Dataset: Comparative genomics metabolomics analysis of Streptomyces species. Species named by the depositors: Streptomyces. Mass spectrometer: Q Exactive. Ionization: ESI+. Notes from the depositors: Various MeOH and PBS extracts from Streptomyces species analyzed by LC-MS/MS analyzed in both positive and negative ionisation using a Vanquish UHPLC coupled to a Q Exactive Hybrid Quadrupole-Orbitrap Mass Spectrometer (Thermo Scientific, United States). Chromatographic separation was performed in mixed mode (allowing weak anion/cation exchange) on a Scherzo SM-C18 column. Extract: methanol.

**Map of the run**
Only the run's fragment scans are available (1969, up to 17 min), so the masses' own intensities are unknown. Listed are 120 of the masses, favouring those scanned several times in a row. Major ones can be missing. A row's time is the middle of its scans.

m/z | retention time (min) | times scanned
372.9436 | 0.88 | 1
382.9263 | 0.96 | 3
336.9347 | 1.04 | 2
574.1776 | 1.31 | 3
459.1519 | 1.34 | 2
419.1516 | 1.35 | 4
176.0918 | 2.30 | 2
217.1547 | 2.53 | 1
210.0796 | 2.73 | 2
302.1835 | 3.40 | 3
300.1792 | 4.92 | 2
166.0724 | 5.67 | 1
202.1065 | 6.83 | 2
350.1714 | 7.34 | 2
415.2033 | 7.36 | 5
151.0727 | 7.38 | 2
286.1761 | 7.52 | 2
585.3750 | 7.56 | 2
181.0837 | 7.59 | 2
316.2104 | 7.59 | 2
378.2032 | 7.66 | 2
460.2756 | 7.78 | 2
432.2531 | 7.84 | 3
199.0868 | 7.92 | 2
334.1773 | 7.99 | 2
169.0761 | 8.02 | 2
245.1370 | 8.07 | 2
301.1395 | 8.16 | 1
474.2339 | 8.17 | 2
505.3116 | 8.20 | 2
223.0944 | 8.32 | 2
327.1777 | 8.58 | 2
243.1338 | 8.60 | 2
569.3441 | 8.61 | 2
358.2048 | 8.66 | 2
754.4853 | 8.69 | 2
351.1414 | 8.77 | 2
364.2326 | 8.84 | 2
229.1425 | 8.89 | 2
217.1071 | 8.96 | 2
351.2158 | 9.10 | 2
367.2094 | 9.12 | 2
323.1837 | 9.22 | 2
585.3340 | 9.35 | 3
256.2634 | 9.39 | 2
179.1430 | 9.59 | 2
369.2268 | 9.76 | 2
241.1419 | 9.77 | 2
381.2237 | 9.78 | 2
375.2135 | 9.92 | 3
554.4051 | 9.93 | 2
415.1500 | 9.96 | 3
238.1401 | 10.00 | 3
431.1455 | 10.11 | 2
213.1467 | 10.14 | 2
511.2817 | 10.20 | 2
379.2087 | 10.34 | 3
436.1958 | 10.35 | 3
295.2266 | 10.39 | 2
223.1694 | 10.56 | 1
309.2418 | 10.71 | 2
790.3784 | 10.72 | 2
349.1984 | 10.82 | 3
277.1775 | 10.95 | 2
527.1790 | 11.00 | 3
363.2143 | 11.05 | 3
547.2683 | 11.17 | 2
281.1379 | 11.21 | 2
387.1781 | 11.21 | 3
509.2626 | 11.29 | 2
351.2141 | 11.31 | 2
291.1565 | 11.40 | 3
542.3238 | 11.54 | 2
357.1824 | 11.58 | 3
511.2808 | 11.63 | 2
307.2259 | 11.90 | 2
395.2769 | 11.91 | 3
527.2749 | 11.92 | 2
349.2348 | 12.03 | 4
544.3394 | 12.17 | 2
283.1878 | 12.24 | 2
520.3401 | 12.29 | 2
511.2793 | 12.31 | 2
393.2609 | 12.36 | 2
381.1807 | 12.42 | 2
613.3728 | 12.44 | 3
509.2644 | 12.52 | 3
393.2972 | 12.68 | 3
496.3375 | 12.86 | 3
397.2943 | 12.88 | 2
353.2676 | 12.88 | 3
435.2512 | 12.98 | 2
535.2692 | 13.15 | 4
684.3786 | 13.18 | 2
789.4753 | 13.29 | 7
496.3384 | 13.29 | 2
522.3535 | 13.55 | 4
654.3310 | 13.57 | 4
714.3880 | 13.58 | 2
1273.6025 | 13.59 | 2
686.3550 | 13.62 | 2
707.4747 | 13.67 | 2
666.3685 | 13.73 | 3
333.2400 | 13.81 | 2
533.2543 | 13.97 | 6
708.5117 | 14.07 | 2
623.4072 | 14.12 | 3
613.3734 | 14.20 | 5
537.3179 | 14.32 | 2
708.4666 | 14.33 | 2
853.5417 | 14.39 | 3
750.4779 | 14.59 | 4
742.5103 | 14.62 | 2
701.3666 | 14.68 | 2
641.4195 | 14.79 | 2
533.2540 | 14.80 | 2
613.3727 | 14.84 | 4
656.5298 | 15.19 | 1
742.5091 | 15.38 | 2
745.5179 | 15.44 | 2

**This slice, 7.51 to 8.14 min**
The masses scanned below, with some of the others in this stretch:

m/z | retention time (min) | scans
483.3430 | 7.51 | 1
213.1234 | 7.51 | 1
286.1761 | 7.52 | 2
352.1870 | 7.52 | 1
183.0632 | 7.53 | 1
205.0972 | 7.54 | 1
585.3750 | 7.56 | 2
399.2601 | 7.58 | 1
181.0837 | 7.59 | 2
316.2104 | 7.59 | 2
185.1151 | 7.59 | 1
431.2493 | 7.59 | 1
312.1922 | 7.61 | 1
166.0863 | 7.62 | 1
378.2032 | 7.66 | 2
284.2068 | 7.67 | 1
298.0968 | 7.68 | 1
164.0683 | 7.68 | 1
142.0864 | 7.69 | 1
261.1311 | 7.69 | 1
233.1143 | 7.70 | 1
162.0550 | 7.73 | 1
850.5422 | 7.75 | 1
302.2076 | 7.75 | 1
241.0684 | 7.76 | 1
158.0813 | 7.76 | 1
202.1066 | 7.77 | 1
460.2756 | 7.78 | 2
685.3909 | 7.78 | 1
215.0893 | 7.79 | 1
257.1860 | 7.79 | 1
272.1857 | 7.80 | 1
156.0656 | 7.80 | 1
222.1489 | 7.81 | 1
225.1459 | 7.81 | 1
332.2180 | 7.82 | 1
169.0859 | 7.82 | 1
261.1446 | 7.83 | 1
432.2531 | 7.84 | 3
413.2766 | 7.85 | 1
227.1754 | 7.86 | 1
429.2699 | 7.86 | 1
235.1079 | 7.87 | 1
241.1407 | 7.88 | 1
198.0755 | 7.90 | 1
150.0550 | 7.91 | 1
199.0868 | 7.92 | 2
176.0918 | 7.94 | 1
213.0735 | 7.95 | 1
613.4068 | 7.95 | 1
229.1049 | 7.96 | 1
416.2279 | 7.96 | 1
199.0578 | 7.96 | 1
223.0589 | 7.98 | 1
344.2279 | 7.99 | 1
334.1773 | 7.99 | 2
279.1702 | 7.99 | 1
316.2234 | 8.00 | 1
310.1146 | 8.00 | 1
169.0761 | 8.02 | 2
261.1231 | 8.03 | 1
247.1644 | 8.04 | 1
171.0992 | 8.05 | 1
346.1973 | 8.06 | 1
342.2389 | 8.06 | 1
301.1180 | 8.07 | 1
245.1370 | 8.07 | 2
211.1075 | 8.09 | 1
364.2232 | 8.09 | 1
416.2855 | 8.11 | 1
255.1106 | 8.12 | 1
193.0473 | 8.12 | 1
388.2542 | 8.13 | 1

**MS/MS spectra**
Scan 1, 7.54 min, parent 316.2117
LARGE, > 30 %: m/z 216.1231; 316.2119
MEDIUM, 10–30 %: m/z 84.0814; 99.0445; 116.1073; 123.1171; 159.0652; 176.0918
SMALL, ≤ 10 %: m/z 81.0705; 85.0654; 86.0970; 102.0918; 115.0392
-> [M+H]+ of C16H29NO5; best candidate, uncertain: COC(=O)CCC(=O)OCCN1C(C)(C)CC(O)CC1(C)C. (p = 0.67).
Chance of each structure for C16H29NO5 [M+H]+: 0.67 COC(=O)CCC(=O)OCCN1C(C)(C)CC(O)CC1(C)C; 0.07 C=C(CC(=O)OC)OOCCN1C(C)(C)CC(O)CC1(C)C; 0.03 COC(=O)CCC(=O)OCCN1C(C)(C)CCC(O)C1(C)C; 0.23 other
Fragment ions: 81.0705 C6H9+; 84.0814 C5H10N+; 85.0654 C5H9O+; 86.0970 C5H12N+; 99.0445 C5H7O2+; 102.0918 C5H12NO+; 115.0392 C5H7O3+; 116.1073 C6H14NO+; 123.1171 C9H15+; 159.0652 C7H11O4+; 176.0918 C7H14NO4+; 216.1231 C10H18NO4+; 316.2119 C16H30NO5+ (precursor)

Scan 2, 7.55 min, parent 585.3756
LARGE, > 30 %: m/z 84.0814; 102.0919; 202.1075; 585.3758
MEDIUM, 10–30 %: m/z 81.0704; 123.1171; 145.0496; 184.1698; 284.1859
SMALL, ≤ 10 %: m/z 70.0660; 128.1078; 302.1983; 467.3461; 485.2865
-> Ion formula probably C30H53N2O9+. (p = 0.69).
Chance of each structure for C30H52N2O9 [M+H]+: 0.10 CC1(C)CC(OC(=O)CCC(=O)OC2CC(C)(C)N(CCOC(=O)CCC(=O)O)C(C)(C)C2)CC(C)(C)N1CCO (in silico); 0.90 other
Fragment ions: 70.0660 C4H8N+; 81.0704 C6H9+; 84.0814 C5H10N+; 102.0919 C5H12NO+; 123.1171 C9H15+; 128.1078 C7H14NO+; 145.0496 C6H9O4+; 184.1698 C11H22NO+; 202.1075 C9H16NO4+; 284.1859 C15H26NO4+; 485.2865 C24H41N2O8+; 585.3758 C30H53N2O9+ (precursor)

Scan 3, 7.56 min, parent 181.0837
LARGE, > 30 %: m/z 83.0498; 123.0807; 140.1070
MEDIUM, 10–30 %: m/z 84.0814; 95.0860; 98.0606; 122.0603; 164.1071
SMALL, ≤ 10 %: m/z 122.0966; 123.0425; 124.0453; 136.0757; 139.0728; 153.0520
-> Low-mass fragments fit 136.0757 C8H10NO+, 122.0603 C7H8NO+, 95.0860 C7H11+, 83.0498 C5H7O+.

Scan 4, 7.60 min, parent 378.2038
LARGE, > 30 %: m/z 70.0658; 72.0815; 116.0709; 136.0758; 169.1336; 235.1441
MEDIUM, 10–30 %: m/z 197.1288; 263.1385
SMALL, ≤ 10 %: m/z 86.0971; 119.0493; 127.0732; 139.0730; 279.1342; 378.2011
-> Likely formula C19H27N3O5 ([M+H]+, ion C19H28N3O5+). (p = 0.97). Class: Carboxylic acids and derivatives.
Chance of each structure for C19H27N3O5 [M+H]+: 0.27 Val-Tyr-Pro, CC(C)C(N)C(=O)NC(Cc1ccc(O)cc1)C(=O)N1CCCC1C(=O)O; 0.20 Tyr-Val-Pro, CC(C)C(NC(=O)C(N)Cc1ccc(O)cc1)C(=O)N1CCCC1C(=O)O; 0.53 other
Fragment ions: 70.0658 C4H8N+; 72.0815 C4H10N+; 86.0971 C5H12N+; 116.0709 C5H10NO2+; 119.0493 C8H7O+; 136.0758 C8H10NO+; 169.1336 C9H17N2O+; 197.1288 C10H17N2O2+; 235.1441 C13H19N2O2+; 279.1342 C14H19N2O4+; 378.2011 C19H28N3O5+ (precursor)

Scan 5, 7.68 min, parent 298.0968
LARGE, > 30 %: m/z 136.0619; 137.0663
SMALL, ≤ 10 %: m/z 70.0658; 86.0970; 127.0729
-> Likely 5'-methylthioadenosine, CSCC1OC(n2cnc3c(N)ncnc32)C(O)C1O (C11H15N5O3S, [M+H]+). (p = 0.77). Class: 5'-deoxyribonucleosides.
Chance of each structure for C11H15N5O3S [M+H]+: 0.77 5'-methylthioadenosine, CSCC1OC(n2cnc3c(N)ncnc32)C(O)C1O; 0.03 CSCC1OCC(O)(n2cnc3c(N)ncnc32)C1O; 0.20 other
Fragment ions: 70.0658 C4H8N+; 86.0970 C5H12N+; 136.0619 C5H6N5+ protonated adenine

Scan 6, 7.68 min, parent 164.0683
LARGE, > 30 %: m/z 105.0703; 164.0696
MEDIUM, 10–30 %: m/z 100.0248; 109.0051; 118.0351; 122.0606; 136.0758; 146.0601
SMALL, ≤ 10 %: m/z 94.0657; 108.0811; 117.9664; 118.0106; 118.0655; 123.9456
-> The ion is C7H11NNaO2+. This ion alone may not settle the call.

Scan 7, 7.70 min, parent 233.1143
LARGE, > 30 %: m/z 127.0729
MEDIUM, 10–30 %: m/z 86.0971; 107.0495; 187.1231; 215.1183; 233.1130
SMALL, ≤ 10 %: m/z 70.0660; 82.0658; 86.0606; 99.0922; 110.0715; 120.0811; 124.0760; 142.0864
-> Low-mass fragments fit 142.0864 C7H12NO2+, 124.0760 C7H10NO+, 110.0715 C5H8N3+, 107.0495 C7H7O+, 99.0922 C5H11N2+, 86.0971 C5H12N+, 86.0606 C4H8NO+, 82.0658 C5H8N+. Formula candidates: C10H13N6O+ 0.24.

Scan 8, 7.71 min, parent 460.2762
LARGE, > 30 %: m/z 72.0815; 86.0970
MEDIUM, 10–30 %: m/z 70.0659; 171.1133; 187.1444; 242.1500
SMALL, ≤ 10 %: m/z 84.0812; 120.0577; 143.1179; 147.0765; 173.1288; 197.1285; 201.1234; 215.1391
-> Likely formula C20H37N5O7 ([M+H]+, ion C20H38N5O7+). (p = 0.80).
Fragment ions: 70.0659 C4H8N+; 72.0815 C4H10N+; 84.0812 C5H10N+; 86.0970 C5H12N+; 143.1179 C7H15N2O+; 147.0765 C5H11N2O3+; 171.1133 C8H15N2O2+; 173.1288 C8H17N2O2+; 187.1444 C9H19N2O2+; 197.1285 C10H17N2O2+; 201.1234 C9H17N2O3+; 215.1391 C10H19N2O3+; 242.1500 C11H20N3O3+

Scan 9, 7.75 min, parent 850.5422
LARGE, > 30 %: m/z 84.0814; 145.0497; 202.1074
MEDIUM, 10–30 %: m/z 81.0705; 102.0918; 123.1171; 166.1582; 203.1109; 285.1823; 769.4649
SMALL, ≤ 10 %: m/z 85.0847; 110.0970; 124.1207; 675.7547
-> Low-mass fragments fit 145.0497 C6H9O4+, 123.1171 C9H15+, 110.0970 C7H12N+, 102.0918 C5H12NO+, 84.0814 C5H10N+, 81.0705 C6H9+. Possible markers: 84.0814 (lysine or pipecolate immonium).

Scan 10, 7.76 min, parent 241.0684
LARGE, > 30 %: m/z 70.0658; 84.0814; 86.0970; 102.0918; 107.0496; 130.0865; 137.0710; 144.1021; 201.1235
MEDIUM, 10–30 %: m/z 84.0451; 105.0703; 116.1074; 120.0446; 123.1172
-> Low-mass fragments fit 137.0710 C7H9N2O+, 84.0451 C4H6NO+. Possible markers: 84.0451 (glutamate or glutamine fragment).

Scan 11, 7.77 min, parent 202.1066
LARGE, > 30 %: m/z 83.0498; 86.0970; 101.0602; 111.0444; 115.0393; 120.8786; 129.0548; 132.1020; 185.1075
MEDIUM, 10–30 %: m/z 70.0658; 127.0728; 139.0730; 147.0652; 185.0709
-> Ion formula probably C9H16NO4+. (p = 0.50).
Fragment ions: 83.0498 C5H7O+; 101.0602 C5H9O2+; 111.0444 C6H7O2+; 115.0393 C5H7O3+; 129.0548 C6H9O3+; 147.0652 C6H11O4+

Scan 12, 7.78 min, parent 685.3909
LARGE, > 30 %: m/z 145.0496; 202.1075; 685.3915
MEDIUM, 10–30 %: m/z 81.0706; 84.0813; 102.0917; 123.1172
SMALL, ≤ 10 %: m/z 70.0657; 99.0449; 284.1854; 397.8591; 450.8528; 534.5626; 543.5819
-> Ion formula probably C34H57N2O12+. (p = 0.67).
Chance of each structure for C34H56N2O12 [M+H]+: 0.19 CC1(C)CC(OC(=O)CCC(=O)OC2CC(C)(C)N(CCOC(=O)CCC(=O)O)C(C)(C)C2)CC(C)(C)N1CCOC(=O)CCC(=O)O (in silico); 0.81 other
Fragment ions: 70.0657 C4H8N+; 81.0706 C6H9+; 84.0813 C5H10N+; 99.0449 C5H7O2+; 102.0917 C5H12NO+; 123.1172 C9H15+; 145.0496 C6H9O4+; 202.1075 C9H16NO4+; 284.1854 C15H26NO4+; 685.3915 C34H57N2O12+ (precursor)

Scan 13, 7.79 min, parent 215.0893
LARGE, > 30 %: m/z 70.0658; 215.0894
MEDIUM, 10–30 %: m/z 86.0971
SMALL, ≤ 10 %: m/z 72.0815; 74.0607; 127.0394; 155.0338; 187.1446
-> Low-mass fragments fit 74.0607 C3H8NO+.

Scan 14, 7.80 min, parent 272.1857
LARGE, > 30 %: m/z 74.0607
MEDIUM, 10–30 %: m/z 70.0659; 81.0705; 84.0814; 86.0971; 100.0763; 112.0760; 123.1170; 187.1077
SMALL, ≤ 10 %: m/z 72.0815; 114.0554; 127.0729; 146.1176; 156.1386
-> Likely formula C14H25NO4 ([M+H]+, ion C14H26NO4+). (p = 0.84).
Fragment ions: 70.0659 C4H8N+; 72.0815 C4H10N+; 74.0607 C3H8NO+; 81.0705 C6H9+; 84.0814 C5H10N+; 86.0971 C5H12N+; 100.0763 C5H10NO+; 112.0760 C6H10NO+; 114.0554 C5H8NO2+; 123.1170 C9H15+; 146.1176 C7H16NO2+; 156.1386 C9H18NO+

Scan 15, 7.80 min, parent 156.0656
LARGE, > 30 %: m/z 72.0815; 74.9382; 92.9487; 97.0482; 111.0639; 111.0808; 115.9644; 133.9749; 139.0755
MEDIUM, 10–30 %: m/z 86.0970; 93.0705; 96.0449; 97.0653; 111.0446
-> Ion formula probably C7H10NO3+. Some main peaks are unassigned, so the spectrum may be mixed.

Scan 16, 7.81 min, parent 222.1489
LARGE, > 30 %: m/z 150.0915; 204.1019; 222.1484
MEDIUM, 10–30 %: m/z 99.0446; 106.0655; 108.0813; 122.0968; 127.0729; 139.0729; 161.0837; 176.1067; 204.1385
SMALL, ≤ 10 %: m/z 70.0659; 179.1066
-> The ion is C13H20NO2+. (p = 0.96).
Fragment ions: 70.0659 C4H8N+; 99.0446 C5H7O2+; 106.0655 C7H8N+; 108.0813 C7H10N+; 122.0968 C8H12N+; 150.0915 C9H12NO+; 161.0837 C10H11NO+•; 176.1067 C11H14NO+; 179.1066 C11H15O2+; 204.1385 C13H18NO+; 222.1484 C13H20NO2+ (precursor)

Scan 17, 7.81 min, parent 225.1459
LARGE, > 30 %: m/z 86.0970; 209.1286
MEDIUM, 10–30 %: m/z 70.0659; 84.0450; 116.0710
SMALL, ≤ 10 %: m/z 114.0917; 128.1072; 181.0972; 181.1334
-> Ion formula probably C9H17N6O+. This scan alone may not settle the call.

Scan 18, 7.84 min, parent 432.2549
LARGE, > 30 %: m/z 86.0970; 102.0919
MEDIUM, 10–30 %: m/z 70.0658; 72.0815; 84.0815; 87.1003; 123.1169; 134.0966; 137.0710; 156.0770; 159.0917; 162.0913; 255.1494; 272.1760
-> Low-mass fragments fit 162.0913 C10H12NO+, 159.0917 C10H11N2+, 156.0770 C6H10N3O2+, 137.0710 C7H9N2O+, 134.0966 C9H12N+, 123.1169 C9H15+, 102.0919 C5H12NO+, 86.0970 C5H12N+, 84.0815 C5H10N+. Possible markers: 159.0917 (tryptophan immonium), 86.0970 (leucine or isoleucine immonium).

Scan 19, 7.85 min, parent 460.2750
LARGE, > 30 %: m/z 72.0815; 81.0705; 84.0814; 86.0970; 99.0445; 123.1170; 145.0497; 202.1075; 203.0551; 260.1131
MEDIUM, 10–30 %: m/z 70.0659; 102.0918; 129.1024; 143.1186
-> Ion formula probably C20H38N5O7+. This scan alone may not settle the call. (p = 0.81).
Fragment ions: 70.0659 C4H8N+; 72.0815 C4H10N+; 81.0705 C6H9+; 84.0814 C5H10N+; 86.0970 C5H12N+; 99.0445 C5H7O2+; 102.0918 C5H12NO+; 123.1170 C9H15+; 129.1024 C6H13N2O+; 143.1186 C7H15N2O+; 145.0497 C6H9O4+; 202.1075 C9H16NO4+; 203.0551 C8H11O6+; 260.1131 C11H18NO6+

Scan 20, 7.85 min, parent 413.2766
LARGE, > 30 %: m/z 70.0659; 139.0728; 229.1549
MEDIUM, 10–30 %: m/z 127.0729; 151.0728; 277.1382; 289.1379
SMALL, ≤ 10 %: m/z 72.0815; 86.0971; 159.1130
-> Ion formula probably C20H37N4O5+. This scan alone may not settle the call.

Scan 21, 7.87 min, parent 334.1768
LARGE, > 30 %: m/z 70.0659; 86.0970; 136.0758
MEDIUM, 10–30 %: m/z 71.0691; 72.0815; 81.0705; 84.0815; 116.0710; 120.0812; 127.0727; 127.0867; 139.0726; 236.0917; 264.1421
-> Likely formula C17H23N3O4 ([M+H]+, ion C17H24N3O4+). This scan alone may not settle the call. (p = 0.86).
Fragment ions: 70.0659 C4H8N+; 72.0815 C4H10N+; 81.0705 C6H9+; 84.0815 C5H10N+; 86.0970 C5H12N+; 116.0710 C5H10NO2+; 120.0812 C8H10N+; 127.0867 C6H11N2O+; 136.0758 C8H10NO+; 236.0917 C12H14NO4+

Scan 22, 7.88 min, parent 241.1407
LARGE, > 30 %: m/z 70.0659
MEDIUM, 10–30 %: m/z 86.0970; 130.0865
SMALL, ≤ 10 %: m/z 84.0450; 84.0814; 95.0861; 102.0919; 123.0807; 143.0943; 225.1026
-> Not annotated.

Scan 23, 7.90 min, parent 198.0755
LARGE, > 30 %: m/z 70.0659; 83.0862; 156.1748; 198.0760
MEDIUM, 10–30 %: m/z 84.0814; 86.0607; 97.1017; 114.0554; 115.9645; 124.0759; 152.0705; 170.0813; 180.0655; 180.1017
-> Ion formula probably C9H12NO4+. (p = 0.90).
Fragment ions: 70.0659 C4H8N+; 83.0862 C6H11+; 84.0814 C5H10N+; 86.0607 C4H8NO+; 114.0554 C5H8NO2+; 124.0759 C7H10NO+; 152.0705 C8H10NO2+; 170.0813 C8H12NO3+; 180.0655 C9H10NO3+; 198.0760 C9H12NO4+ (precursor)

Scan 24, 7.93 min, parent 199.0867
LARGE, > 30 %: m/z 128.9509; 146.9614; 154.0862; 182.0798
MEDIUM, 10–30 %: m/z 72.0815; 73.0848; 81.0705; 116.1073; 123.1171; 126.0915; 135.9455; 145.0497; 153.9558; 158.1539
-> The ion is C12H11N2O+. This scan alone may not settle the call. Some main peaks are unassigned, so the spectrum may be mixed.

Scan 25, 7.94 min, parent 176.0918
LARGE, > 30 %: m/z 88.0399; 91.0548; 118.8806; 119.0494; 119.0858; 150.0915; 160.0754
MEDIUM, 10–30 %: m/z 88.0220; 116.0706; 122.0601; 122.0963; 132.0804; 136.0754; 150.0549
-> Likely formula C7H13NO4 ([M+H]+, ion C7H14NO4+). Some main peaks are unassigned, so the spectrum may be mixed.

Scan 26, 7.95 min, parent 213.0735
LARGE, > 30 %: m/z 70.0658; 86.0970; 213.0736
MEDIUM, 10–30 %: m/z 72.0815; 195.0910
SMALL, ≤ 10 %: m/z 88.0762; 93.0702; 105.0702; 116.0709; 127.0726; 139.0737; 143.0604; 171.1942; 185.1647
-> Precursor loses C2H2O3 to 139.0737, C3H2O3 to 127.0726. Low-mass fragments fit 143.0604 C9H7N2+.

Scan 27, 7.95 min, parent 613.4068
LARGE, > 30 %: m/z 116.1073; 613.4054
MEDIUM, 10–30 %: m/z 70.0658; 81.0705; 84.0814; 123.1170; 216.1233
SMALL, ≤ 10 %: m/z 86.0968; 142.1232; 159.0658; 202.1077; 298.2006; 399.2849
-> Likely formula C32H56N2O9 ([M+H]+, ion C32H57N2O9+). (p = 0.76).
Fragment ions: 70.0658 C4H8N+; 81.0705 C6H9+; 84.0814 C5H10N+; 86.0968 C5H12N+; 116.1073 C6H14NO+; 123.1170 C9H15+; 142.1232 C8H16NO+; 159.0658 C7H11O4+; 202.1077 C9H16NO4+; 216.1233 C10H18NO4+; 613.4054 C32H57N2O9+ (precursor)

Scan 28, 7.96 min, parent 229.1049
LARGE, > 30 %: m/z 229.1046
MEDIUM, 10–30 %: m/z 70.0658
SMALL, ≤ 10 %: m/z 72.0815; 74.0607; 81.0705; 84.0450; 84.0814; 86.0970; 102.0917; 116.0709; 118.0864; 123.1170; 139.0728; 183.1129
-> Low-mass fragments fit 118.0864 C5H12NO2+, 86.0970 C5H12N+, 84.0814 C5H10N+, 84.0450 C4H6NO+, 74.0607 C3H8NO+. Possible markers: 86.0970 (leucine or isoleucine immonium), 84.0450 (glutamate or glutamine fragment).

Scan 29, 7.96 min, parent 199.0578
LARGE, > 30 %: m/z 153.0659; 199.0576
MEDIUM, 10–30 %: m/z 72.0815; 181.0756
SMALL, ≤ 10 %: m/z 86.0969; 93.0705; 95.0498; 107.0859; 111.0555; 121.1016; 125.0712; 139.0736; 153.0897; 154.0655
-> Low-mass fragments fit 153.0659 C7H9N2O2+, 125.0712 C6H9N2O+.

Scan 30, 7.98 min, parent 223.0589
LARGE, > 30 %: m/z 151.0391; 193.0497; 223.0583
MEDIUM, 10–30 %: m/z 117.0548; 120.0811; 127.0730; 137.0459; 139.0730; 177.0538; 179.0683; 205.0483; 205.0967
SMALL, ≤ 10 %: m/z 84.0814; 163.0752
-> Precursor loses H2O to 205.0483, CH2O to 193.0497, CO2 to 179.0683, CH2O2 to 177.0538. Low-mass fragments fit 137.0459 C5H5N4O+, 117.0548 C5H9O3+.

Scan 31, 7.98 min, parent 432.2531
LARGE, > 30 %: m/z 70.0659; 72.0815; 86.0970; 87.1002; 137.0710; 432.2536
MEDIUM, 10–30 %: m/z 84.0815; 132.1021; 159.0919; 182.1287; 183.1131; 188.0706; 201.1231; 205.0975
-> Low-mass fragments fit 159.0919 C10H11N2+, 137.0710 C7H9N2O+, 132.1021 C6H14NO2+, 86.0970 C5H12N+, 84.0815 C5H10N+. Possible markers: 86.0970 (leucine or isoleucine immonium), 84.0815 (lysine or pipecolate immonium).

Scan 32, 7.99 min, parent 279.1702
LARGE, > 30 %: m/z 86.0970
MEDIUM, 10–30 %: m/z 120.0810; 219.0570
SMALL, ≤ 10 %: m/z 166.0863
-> [M+H]+ of C15H22N2O3; a weak lead is H-Leu-Phe-OH, CC(C)CC(N)C(=O)NC(Cc1ccccc1)C(=O)O or something close to it. (p = 0.52). Class: Carboxylic acids and derivatives.
Fragment ions: 86.0970 C5H12N+; 120.0810 C8H10N+; 166.0863 C9H12NO2+

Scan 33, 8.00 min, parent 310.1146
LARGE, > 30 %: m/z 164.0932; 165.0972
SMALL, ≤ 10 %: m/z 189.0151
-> Ion formula probably C12H16N5O5+.

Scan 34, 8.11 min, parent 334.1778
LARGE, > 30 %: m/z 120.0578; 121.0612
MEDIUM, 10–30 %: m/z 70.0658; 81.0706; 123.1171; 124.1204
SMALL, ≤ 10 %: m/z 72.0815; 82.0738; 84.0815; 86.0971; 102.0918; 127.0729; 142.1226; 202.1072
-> Low-mass fragments fit 142.1226 C8H16NO+, 123.1171 C9H15+, 86.0971 C5H12N+, 84.0815 C5H10N+, 81.0706 C6H9+.

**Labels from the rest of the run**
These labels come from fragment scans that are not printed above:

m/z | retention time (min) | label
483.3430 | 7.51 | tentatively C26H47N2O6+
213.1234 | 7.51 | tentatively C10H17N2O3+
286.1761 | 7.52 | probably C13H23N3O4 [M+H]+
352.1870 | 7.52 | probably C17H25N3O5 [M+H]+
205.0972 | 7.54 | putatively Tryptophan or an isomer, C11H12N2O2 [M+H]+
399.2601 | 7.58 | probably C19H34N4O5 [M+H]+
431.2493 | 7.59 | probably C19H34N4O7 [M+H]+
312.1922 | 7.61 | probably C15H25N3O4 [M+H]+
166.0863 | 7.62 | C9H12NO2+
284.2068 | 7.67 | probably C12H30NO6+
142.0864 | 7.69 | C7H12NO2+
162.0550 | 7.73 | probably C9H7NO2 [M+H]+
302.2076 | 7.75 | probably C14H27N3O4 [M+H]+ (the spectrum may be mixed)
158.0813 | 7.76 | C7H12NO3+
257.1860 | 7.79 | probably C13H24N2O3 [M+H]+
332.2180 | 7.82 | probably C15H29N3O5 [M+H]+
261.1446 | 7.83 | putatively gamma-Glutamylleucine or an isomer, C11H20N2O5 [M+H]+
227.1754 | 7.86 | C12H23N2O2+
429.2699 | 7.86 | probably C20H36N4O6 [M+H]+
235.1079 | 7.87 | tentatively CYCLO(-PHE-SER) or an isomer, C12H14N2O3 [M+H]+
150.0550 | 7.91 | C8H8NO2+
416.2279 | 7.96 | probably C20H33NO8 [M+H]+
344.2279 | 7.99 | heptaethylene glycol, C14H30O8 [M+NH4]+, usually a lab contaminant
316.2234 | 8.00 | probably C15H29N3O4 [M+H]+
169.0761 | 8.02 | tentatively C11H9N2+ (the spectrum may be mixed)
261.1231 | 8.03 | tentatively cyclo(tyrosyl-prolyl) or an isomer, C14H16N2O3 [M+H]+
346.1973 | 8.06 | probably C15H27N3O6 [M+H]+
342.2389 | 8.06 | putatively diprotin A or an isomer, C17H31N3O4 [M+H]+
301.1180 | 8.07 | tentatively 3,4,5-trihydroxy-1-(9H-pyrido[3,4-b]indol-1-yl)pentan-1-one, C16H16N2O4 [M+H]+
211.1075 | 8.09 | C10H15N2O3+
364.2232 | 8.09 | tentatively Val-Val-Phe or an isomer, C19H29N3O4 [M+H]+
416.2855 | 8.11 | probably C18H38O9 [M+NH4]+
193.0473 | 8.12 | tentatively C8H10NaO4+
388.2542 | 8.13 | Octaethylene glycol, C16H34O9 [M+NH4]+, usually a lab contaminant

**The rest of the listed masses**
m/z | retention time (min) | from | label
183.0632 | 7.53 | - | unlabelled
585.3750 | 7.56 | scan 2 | tentatively C30H53N2O9+
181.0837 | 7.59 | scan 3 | unlabelled
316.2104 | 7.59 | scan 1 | tentatively COC(=O)CCC(=O)OCCN1C(C)(C)CC(O)CC1(C)C, C16H29NO5 [M+H]+, usually a lab contaminant
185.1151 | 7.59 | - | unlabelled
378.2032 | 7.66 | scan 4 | probably C19H27N3O5 [M+H]+
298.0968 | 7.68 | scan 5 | likely 5'-methylthioadenosine, C11H15N5O3S [M+H]+
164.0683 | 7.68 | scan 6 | probably C7H11NNaO2+
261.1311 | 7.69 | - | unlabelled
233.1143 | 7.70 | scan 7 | unlabelled
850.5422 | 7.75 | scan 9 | unlabelled
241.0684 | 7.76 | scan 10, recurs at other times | unlabelled (perhaps background, or a peak's tail)
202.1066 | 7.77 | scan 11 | tentatively C9H16NO4+
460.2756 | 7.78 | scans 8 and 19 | probably C20H37N5O7 [M+H]+
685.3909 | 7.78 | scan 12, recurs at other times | tentatively C34H57N2O12+ (perhaps background, or a peak's tail)
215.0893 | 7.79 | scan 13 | unlabelled
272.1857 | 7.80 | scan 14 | probably C14H25NO4 [M+H]+
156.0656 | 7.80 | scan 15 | tentatively C7H10NO3+ (the spectrum may be mixed)
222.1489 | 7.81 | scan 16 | C13H20NO2+
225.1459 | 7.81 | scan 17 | tentatively C9H17N6O+
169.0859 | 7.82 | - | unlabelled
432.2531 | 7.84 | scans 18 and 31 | unlabelled
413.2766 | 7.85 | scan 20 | tentatively C20H37N4O5+
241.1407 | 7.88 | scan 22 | unlabelled
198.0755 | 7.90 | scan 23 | tentatively C9H12NO4+
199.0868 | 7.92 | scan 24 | probably C12H11N2O+ (the spectrum may be mixed)
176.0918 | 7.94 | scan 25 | probably C7H13NO4 [M+H]+ (the spectrum may be mixed)
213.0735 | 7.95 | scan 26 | unlabelled
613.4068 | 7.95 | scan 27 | probably C32H56N2O9 [M+H]+
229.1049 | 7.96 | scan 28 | unlabelled
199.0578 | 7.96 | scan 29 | unlabelled
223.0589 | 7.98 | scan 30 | unlabelled
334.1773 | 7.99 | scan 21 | probably C17H23N3O4 [M+H]+
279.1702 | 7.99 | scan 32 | tentatively H-Leu-Phe-OH or an isomer, C15H22N2O3 [M+H]+
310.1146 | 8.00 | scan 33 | tentatively C12H16N5O5+
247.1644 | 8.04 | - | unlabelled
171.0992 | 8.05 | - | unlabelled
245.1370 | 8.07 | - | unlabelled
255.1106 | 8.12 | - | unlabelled